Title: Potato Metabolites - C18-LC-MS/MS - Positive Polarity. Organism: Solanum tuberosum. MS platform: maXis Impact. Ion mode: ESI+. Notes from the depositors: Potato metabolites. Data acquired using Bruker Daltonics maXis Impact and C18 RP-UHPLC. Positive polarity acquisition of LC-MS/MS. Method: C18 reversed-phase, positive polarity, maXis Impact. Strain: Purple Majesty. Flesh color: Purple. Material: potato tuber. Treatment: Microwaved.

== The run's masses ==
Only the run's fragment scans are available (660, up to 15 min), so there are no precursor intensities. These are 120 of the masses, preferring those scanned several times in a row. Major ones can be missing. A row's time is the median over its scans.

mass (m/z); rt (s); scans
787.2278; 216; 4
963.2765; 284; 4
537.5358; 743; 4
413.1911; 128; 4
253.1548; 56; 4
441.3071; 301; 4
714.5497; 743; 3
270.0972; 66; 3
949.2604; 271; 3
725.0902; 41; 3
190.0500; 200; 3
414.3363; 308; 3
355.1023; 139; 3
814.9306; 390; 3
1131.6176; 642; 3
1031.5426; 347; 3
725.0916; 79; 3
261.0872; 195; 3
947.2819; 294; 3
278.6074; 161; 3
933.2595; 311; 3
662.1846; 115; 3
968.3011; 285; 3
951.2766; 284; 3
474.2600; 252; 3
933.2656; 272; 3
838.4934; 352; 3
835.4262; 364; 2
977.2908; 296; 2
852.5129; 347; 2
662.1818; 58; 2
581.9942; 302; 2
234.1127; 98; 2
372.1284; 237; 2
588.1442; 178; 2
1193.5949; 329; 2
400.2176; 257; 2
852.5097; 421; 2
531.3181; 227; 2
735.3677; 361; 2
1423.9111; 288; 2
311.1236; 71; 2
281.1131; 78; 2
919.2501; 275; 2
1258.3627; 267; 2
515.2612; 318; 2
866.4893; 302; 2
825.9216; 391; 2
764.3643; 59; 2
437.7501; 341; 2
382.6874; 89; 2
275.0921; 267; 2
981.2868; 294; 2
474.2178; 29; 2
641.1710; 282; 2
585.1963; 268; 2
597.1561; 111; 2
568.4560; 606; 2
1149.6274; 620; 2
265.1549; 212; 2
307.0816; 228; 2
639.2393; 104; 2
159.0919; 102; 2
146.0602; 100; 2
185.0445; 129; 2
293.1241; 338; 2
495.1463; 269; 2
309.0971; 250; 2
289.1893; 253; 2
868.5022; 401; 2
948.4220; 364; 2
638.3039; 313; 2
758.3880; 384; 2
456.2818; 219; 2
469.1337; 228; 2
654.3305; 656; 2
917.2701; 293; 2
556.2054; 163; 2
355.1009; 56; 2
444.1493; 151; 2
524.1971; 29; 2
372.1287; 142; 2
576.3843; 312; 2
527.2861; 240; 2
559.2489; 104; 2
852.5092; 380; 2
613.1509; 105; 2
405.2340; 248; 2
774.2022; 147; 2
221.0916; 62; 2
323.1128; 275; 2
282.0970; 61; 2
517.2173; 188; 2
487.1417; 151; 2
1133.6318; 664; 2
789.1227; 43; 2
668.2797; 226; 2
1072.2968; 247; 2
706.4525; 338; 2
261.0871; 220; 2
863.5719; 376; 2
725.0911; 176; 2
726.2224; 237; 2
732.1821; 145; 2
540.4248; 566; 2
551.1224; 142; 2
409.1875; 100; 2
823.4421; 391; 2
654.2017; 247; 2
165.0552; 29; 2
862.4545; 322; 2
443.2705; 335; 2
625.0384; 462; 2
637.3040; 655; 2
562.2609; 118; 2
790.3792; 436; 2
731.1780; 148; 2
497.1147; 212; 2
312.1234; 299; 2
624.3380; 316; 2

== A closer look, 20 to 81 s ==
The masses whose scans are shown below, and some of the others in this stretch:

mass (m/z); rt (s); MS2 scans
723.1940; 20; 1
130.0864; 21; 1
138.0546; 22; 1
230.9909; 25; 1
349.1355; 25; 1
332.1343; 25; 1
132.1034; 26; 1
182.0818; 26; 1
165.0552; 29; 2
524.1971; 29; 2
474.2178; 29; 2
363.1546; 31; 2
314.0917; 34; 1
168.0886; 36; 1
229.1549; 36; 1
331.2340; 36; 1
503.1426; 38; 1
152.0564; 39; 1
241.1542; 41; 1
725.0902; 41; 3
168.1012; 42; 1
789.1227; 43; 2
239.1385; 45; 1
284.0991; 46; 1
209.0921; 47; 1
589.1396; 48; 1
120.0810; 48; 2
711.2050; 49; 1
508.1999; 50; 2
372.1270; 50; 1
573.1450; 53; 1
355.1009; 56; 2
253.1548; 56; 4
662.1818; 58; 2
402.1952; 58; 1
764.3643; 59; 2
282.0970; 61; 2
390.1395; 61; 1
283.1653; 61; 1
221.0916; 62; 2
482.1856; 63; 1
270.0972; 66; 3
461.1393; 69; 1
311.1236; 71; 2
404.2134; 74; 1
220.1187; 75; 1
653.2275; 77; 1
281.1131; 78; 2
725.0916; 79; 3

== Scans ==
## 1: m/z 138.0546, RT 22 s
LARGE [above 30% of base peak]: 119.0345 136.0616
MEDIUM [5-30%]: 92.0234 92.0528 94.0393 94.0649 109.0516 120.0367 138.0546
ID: The ion is C7H8NO2+. A better scan would help confirm this. Much of the strong signal is not assigned to this ion.

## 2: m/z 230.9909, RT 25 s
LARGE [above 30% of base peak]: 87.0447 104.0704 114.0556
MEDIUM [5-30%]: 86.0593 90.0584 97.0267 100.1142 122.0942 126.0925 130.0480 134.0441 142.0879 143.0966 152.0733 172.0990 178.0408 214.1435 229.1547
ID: Unknown.

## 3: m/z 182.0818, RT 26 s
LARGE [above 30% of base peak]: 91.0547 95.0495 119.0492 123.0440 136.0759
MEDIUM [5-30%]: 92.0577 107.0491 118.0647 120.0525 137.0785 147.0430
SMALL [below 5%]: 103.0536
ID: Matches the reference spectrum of Tyrosine. Formula C9H11NO3, ion [M+H]+, structure NC(Cc1ccc(O)cc1)C(=O)O.
Annotated peaks: 91.0547 C7H7+ benzyl/tropylium | 95.0495 C6H7O+ (*c1ccc(O)cc1) | 107.0491 C7H7O+ hydroxybenzyl | 119.0492 C8H7O+ | 123.0440 C7H7O2+ | 136.0759 C8H10NO+ tyrosine immonium

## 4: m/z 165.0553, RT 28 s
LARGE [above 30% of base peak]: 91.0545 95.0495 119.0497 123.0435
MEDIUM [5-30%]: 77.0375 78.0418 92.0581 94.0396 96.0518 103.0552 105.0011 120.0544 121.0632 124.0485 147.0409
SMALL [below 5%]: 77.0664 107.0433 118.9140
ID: The ion is C9H9O3+. (p = 1.00).
Annotated peaks: 77.0375 C6H5+ | 91.0545 C7H7+ | 95.0495 C6H7O+ | 103.0552 C8H7+ | 119.0497 C8H7O+ | 123.0435 C7H7O2+

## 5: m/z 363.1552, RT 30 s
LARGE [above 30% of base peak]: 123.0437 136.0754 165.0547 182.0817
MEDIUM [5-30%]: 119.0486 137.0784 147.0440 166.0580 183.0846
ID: Appears at about the same time as scan 3, and together they fit one molecule, C9H11NO3, as [M+H]+ there and [2M+H]+ here. The ion is then C18H23N2O6+.
Annotated peaks: 119.0486 C8H7O+ | 123.0437 C7H7O2+ | 136.0754 C8H10NO+ | 147.0440 C9H7O2+ | 165.0547 C9H9O3+ | 182.0817 C9H12NO3+

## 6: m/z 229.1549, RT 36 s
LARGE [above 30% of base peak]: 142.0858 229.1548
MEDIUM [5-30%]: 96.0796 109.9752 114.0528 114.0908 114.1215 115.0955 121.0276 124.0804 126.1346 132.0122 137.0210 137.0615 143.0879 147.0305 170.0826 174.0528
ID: Ion formula probably C11H21N2O3+. (p = 0.55).
Annotated peaks: 96.0796 C6H10N+ | 114.0908 C6H12NO+ | 121.0276 C7H5O2+ | 142.0858 C7H12NO2+ | 229.1548 C11H21N2O3+ precursor

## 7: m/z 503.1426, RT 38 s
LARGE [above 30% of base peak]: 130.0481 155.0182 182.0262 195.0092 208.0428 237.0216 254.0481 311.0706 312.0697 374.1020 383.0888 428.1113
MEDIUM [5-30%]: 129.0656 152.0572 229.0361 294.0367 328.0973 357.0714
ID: Mass differences fit C2H5NO2 to 428.1113, C5H7NO3 to 374.1020. Tentative formulas, best first: C25H24N2NaO8+ 0.11.

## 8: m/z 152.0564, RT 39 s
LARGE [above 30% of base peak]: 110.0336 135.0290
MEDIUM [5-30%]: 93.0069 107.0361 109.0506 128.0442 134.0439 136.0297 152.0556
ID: The ion is C5H6N5O+. A better scan would help confirm this. (p = 0.91).
Annotated peaks: 107.0361 C4H3N4+ | 109.0506 C4H5N4+ | 110.0336 C4H4N3O+ | 135.0290 C5H3N4O+ | 152.0556 C5H6N5O+ precursor

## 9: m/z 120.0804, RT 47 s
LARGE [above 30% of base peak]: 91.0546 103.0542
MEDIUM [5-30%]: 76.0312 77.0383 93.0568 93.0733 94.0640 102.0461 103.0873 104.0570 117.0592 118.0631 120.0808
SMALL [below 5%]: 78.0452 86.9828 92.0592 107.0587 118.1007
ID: The ion is C8H10N+. (p = 1.00).
Annotated peaks: 77.0383 C6H5+ | 91.0546 C7H7+ | 94.0640 C6H8N+ | 103.0542 C8H7+ | 120.0808 C8H10N+ precursor

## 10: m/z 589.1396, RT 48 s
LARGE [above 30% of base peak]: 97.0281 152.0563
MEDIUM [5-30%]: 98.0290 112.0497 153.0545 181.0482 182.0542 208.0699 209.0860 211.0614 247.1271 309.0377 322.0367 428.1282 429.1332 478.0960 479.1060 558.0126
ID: [M+H]+ of C19H25N8O12P; a weak lead is Nc1ccn(C2OC(COP(=O)(O)OC3C(CO)OC(n4cnc5c(=O)[nH]c(N)nc54)C3O)C(O)C2O)c(=O)n1 or something close to it. (p = 0.52).
Ranked candidates for C19H25N8O12P [M+H]+: Nc1ccn(C2OC(COP(=O)(O)OC3C(CO)OC(n4cnc5c(=O)[nH]c(N)nc54)C3O)C(O)C2O)c(=O)n1 (0.14) | N=c1ccn(C2OC(CO)C(O)C2OP(=O)(O)OCC2OC(n3cnc4c(O)nc(=N)[nH]c43)C(O)C2O)c(O)n1 (0.12) | Nc1ccn(C2OC(CO)C(OP(=O)(O)OCC3OC(n4cnc5c(=O)[nH]c(N)nc54)C(O)C3O)C2O)c(=O)n1 (0.06) | none of these (0.68)
Annotated peaks: 97.0281 C5H5O2+ | 112.0497 C4H6N3O+

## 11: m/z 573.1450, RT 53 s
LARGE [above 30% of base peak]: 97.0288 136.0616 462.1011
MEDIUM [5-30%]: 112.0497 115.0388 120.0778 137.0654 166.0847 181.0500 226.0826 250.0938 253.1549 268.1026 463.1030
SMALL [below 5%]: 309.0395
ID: Likely formula C19H25N8O11P ([M+H]+, ion C19H26N8O11P+). (p = 0.96).
Ranked candidates for C19H25N8O11P [M+H]+: Nc1ccn(C2OC(COP(=O)(O)OC3C(CO)OC(n4cnc5c(N)ncnc54)C3O)C(O)C2O)c(=O)n1 (0.17) | Nc1ccn(C2OC(COP(=O)(O)OC3C(O)C(CO)OC3n3cnc4c(N)ncnc43)C(O)C2O)c(=O)n1 (0.15) | Nc1ccn(C2OC(CO)C(O)C2OP(=O)(O)OCC2OC(n3cnc4c(N)ncnc43)C(O)C2O)c(=O)n1 (0.13) | CpA, Nc1ccn(C2OC(CO)C(OP(=O)(O)OCC3OC(n4cnc5c(N)ncnc54)C(O)C3O)C2O)c(=O)n1 (0.05) | none of these (0.50)
Annotated peaks: 97.0288 C5H5O2+ | 112.0497 C4H6N3O+ | 115.0388 C5H7O3+

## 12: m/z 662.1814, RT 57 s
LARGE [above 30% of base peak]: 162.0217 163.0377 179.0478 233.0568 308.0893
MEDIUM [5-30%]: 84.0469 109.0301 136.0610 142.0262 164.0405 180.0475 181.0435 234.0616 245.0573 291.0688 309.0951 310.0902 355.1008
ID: Likely formula C26H35N3O15S ([M+H]+, ion C26H36N3O15S+). (p = 0.85).
Annotated peaks: 136.0610 C4H10NO4+ | 162.0217 C5H8NO3S+ | 180.0475 C9H10NOS+ | 181.0435 C8H9N2OS+ | 233.0568 C11H9N2O4+

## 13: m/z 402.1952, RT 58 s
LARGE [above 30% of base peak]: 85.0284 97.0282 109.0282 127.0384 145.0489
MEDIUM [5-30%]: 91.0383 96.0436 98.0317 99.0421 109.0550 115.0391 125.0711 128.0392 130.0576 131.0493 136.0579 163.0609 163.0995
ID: Likely formula C15H28O11 ([M+NH4]+, ion C15H32NO11+). A better scan would help confirm this. (p = 0.84).
Ranked candidates for C15H28O11 [M+NH4]+: CCCOC1OC(CO)C(OC2OC(CO)C(O)C(O)C2O)C(O)C1O (0.18) | CCCOC1C(O)OC(CO)C(OC2OC(CO)C(O)C(O)C2O)C1O (0.07) | CC(C)OCC1OC(CO)(OC2OC(CO)C(O)C(O)C2O)C(O)C1O (0.05) | CC(C)OC1OC(CO)C(O)C(O)C1OC1OC(CO)C(O)C(O)C1O (0.04) | none of these (0.66)
Annotated peaks: 85.0284 C4H5O2+ | 91.0383 C3H7O3+ | 97.0282 C5H5O2+ | 109.0282 C6H5O2+ | 115.0391 C5H7O3+ | 127.0384 C6H7O3+ | 131.0493 C9H7O+ | 145.0489 C6H9O4+ | 163.0609 C6H11O5+

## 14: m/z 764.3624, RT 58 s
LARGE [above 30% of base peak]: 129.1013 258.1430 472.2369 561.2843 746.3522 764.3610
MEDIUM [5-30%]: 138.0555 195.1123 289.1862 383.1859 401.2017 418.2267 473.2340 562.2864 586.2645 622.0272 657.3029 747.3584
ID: [M+H]+ of C31H53N7O15; a weak lead is CC(=O)NC1C(O)OC(CO)C(O)C1OC(C)C(=O)NC(C)C(=O)NC(CCC(=O)NC(CCCCN)C(=O)NC(C)C(=O)NC(C)C(=O)O)C(=O)O or something close to it. (p = 0.53). Class: Polypeptides.
Ranked candidates for C31H53N7O15 [M+H]+: CC(=O)NC1C(O)OC(CO)C(O)C1OC(C)C(=O)NC(C)C(=O)NC(CCC(=O)NC(CCCCN)C(=O)NC(C)C(=O)NC(C)C(=O)O)C(=O)O (0.42) | none of these (0.58)
Annotated peaks: 129.1013 C6H13N2O+ | 138.0555 C7H8NO2+ | 195.1123 C10H15N2O2+ | 289.1862 C12H25N4O4+ | 746.3522 C31H52N7O14+ | 764.3610 C31H54N7O15+ precursor

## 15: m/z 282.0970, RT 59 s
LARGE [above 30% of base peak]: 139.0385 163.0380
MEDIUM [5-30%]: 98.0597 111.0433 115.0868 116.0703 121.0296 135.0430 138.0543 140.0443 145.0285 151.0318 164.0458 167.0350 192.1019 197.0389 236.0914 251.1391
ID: Likely formula C13H15NO6 ([M+H]+, ion C13H16NO6+). (p = 0.93).
Annotated peaks: 98.0597 C5H8NO+ | 111.0433 C6H7O2+ | 116.0703 C5H10NO2+ | 121.0296 C7H5O2+ | 135.0430 C8H7O2+ | 138.0543 C7H8NO2+ | 139.0385 C7H7O3+ | 145.0285 C9H5O2+ | 163.0380 C9H7O3+ | 167.0350 C8H7O4+ | 192.1019 C11H14NO2+ | 236.0914 C12H14NO4+

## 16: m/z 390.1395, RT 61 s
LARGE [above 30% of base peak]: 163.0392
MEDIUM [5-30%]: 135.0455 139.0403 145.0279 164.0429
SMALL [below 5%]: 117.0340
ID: Likely formula C16H20O10 ([M+NH4]+, ion C16H24NO10+). (p = 0.87).
Annotated peaks: 117.0340 C8H5O+ | 145.0279 C9H5O2+ | 163.0392 C9H7O3+

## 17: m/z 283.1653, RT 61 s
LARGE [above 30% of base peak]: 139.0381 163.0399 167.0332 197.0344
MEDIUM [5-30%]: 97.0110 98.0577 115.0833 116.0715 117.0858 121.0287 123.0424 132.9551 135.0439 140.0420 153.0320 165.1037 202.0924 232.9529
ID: Ion formula probably C14H23N2O4+. Much of the strong signal is not assigned to this ion.

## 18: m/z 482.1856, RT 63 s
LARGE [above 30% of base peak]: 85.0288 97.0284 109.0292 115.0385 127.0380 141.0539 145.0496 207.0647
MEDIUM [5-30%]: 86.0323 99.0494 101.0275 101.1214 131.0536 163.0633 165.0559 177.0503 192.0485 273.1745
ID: Fragments with one fitting formula: 115.0385 C5H7O3+, 109.0292 C6H5O2+, 85.0288 C4H5O2+.

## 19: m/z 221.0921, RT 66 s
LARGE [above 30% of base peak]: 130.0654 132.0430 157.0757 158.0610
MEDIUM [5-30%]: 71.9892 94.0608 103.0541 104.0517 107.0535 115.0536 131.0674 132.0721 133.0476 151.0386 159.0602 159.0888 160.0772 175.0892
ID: Likely formula C11H12N2O3 ([M+H]+, ion C11H13N2O3+). (p = 0.95). Class: Indoles and derivatives.
Ranked candidates for C11H12N2O3 [M+H]+: Oxindolylalanine, NC(CC1C(=O)Nc2ccccc21)C(=O)O (0.39) | 2-amino-3-(3-hydroxyindol-3-yl)propanoic acid, NC(CC1(O)C=Nc2ccccc21)C(=O)O (0.05) | 2-(3-amino-2-oxo-3,4-dihydro-1H-quinolin-4-yl)acetic acid, NC1C(=O)Nc2ccccc2C1CC(=O)O (0.04) | NC1CC2(O)C(O)c3ccccc3N2C1=O (in silico) (0.03) | none of these (0.49)
Annotated peaks: 103.0541 C8H7+ | 115.0536 C9H7+ | 130.0654 C9H8N+ | 132.0430 C8H6NO+ | 151.0386 C8H7O3+ | 157.0757 C10H9N2+ | 158.0610 C10H8NO+

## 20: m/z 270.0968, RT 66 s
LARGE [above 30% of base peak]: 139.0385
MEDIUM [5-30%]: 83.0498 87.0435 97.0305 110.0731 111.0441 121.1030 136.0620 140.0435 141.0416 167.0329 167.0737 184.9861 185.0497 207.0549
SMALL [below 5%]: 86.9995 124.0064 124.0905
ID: The ion is C12H16NO6+. (p = 0.97). Class: Carboxylic acids and derivatives. A better scan would help confirm this.
Annotated peaks: 83.0498 C5H7O+ | 87.0435 C4H7O2+ | 111.0441 C6H7O2+ | 139.0385 C7H7O3+ | 167.0329 C8H7O4+

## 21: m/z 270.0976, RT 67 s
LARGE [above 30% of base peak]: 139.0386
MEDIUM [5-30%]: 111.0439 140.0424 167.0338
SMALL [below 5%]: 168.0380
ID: The ion is C12H16NO6+. (p = 0.99).
Annotated peaks: 111.0439 C6H7O2+ | 139.0386 C7H7O3+ | 167.0338 C8H7O4+

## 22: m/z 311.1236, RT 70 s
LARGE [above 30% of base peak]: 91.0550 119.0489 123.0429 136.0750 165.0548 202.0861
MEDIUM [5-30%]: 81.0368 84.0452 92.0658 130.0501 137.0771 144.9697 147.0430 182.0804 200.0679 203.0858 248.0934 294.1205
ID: [M+H]+ of C14H18N2O6. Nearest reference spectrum Glutamyltyrosine, NC(CCC(O)=NC(Cc1ccc(O)cc1)C(=O)O)C(=O)O; the fit is partial, so an isomer is as likely.
Annotated peaks: 84.0452 C4H6NO+ | 91.0550 C7H7+ | 119.0489 C8H7O+ | 123.0429 C7H7O2+ | 130.0501 C5H8NO3+ | 136.0750 C8H10NO+ | 147.0430 C9H7O2+ | 165.0548 C9H9O3+ | 182.0804 C9H12NO3+ | 202.0861 C12H12NO2+ | 248.0934 C13H14NO4+

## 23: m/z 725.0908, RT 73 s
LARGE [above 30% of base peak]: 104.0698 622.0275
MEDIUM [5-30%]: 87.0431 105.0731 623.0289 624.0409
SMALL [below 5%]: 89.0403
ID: Fragments with one fitting formula: 104.0698 C4H10NO2+, 87.0431 C4H7O2+.

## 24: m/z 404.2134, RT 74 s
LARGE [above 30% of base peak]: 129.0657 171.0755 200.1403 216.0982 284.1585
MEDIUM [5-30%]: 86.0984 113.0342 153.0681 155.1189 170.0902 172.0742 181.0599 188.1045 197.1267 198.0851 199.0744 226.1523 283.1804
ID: Likely formula C16H29N5O7 ([M+H]+, ion C16H30N5O7+). A better scan would help confirm this. (p = 0.73).
Ranked candidates for C16H29N5O7 [M+H]+: CC(C)CC(NC(=O)C(CC(N)=O)NC(=O)C(N)CO)C(=O)NC(C)C(=O)O (in silico) (0.09) | CCC(C)C(NC(=O)C(CC(N)=O)NC(=O)C(N)CO)C(=O)NC(C)C(=O)O (in silico) (0.03) | none of these (0.88)
Annotated peaks: 113.0342 C4H5N2O2+ | 129.0657 C5H9N2O2+ | 155.1189 C8H15N2O+ | 171.0755 C7H11N2O3+ | 181.0599 C8H9N2O3+ | 199.0744 C13H11O2+ | 200.1403 C9H18N3O2+ | 216.0982 C8H14N3O4+ | 226.1523 C6H20N5O4+

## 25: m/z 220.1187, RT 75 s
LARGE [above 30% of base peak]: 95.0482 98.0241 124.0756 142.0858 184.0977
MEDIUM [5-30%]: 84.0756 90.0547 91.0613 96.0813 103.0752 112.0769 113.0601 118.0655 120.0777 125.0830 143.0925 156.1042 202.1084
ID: Best structure, with high confidence: pantothenic acid, CC(C)(CO)C(O)C(=O)NCCC(=O)O (C9H17NO5, [M+H]+). (p = 0.90).
Ranked candidates for C9H17NO5 [M+H]+: pantothenic acid, CC(C)(CO)C(O)C(=O)NCCC(=O)O (0.90) | none of these (0.10)
Annotated peaks: 90.0547 C3H8NO2+ | 95.0482 C6H7O+ | 96.0813 C6H10N+ | 98.0241 C4H4NO2+ | 103.0752 C5H11O2+ (*C(O)C(C)(C)CO) | 112.0769 C6H10NO+ | 113.0601 C6H9O2+ | 118.0655 C8H8N+ | 124.0756 C7H10NO+ | 142.0858 C7H12NO2+ | 184.0977 C9H14NO3+ | 202.1084 C9H16NO4+

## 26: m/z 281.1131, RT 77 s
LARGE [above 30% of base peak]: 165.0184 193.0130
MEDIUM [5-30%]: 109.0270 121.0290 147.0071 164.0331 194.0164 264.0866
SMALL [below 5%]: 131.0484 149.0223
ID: Likely formula C13H16N2O5 ([M+H]+, ion C13H17N2O5+). (p = 0.83).
Ranked candidates for C13H16N2O5 [M+H]+: NCCCCNC(=O)c1cc(C(=O)O)cc(C(=O)O)c1 (in silico) (0.20) | none of these (0.80)
Annotated peaks: 109.0270 C6H5O2+ | 121.0290 C7H5O2+ | 131.0484 C9H7O+ | 149.0223 C8H5O3+ | 164.0331 C8H6NO3+ | 165.0184 C8H5O4+ | 193.0130 C9H5O5+ | 264.0866 C13H14NO5+

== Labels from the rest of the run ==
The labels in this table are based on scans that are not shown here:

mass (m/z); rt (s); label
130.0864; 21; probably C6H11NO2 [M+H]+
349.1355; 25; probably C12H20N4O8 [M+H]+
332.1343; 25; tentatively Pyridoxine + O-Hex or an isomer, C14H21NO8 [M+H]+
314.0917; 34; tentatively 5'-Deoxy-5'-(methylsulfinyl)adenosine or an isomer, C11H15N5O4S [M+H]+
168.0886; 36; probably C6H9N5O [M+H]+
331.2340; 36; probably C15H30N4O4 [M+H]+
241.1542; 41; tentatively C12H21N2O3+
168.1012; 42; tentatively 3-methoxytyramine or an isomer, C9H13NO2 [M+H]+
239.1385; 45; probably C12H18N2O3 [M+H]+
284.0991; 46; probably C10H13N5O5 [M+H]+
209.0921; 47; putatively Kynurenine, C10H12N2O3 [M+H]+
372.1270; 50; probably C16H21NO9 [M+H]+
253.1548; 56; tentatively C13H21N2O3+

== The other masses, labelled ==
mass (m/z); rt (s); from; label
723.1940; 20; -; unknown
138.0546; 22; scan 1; probably C7H8NO2+ (the spectrum may be mixed)
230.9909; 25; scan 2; unknown
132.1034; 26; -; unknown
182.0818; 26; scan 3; putatively Tyrosine, C9H11NO3 [M+H]+
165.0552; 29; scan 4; C9H9O3+
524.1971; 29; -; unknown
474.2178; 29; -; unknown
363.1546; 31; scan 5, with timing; probably [2M+H]+ of the molecule that gives 182.0818 (putatively Tyrosine)
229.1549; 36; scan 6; tentatively C11H21N2O3+
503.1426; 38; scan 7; unknown
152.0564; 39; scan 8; probably C5H6N5O+
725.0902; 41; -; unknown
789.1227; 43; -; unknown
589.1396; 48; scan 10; tentatively Nc1ccn(C2OC(COP(=O)(O)OC3C(CO)OC(n4cnc5c(=O)[nH]c(N)nc54)C3O)C(O)C2O)c(=O)n1 or an isomer, C19H25N8O12P [M+H]+
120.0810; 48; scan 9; C8H10N+
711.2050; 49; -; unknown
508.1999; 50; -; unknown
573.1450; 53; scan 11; probably C19H25N8O11P [M+H]+
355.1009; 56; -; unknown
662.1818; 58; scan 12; probably C26H35N3O15S [M+H]+
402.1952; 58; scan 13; probably C15H28O11 [M+NH4]+
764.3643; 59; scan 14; tentatively CC(=O)NC1C(O)OC(CO)C(O)C1OC(C)C(=O)NC(C)C(=O)NC(CCC(=O)NC(CCCCN)C(=O)NC(C)C(=O)NC(C)C(=O)O)C(=O)O or an isomer, C31H53N7O15 [M+H]+
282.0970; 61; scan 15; probably C13H15NO6 [M+H]+
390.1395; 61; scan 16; probably C16H20O10 [M+NH4]+
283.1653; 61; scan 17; tentatively C14H23N2O4+ (the spectrum may be mixed)
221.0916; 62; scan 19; probably C11H12N2O3 [M+H]+
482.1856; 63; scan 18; unknown
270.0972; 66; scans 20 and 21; probably C12H16NO6+
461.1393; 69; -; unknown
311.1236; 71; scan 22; tentatively Glutamyltyrosine or an isomer, C14H18N2O6 [M+H]+
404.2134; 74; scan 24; probably C16H29N5O7 [M+H]+
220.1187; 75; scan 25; pantothenic acid, C9H17NO5 [M+H]+
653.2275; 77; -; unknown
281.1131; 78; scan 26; probably C13H16N2O5 [M+H]+
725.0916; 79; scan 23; unknown

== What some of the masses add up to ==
- At 26 s, 2 masses probably come from one molecule, putatively Tyrosine (C9H11NO3): 182.0818 [M+H]+ and 363.1546 [2M+H]+.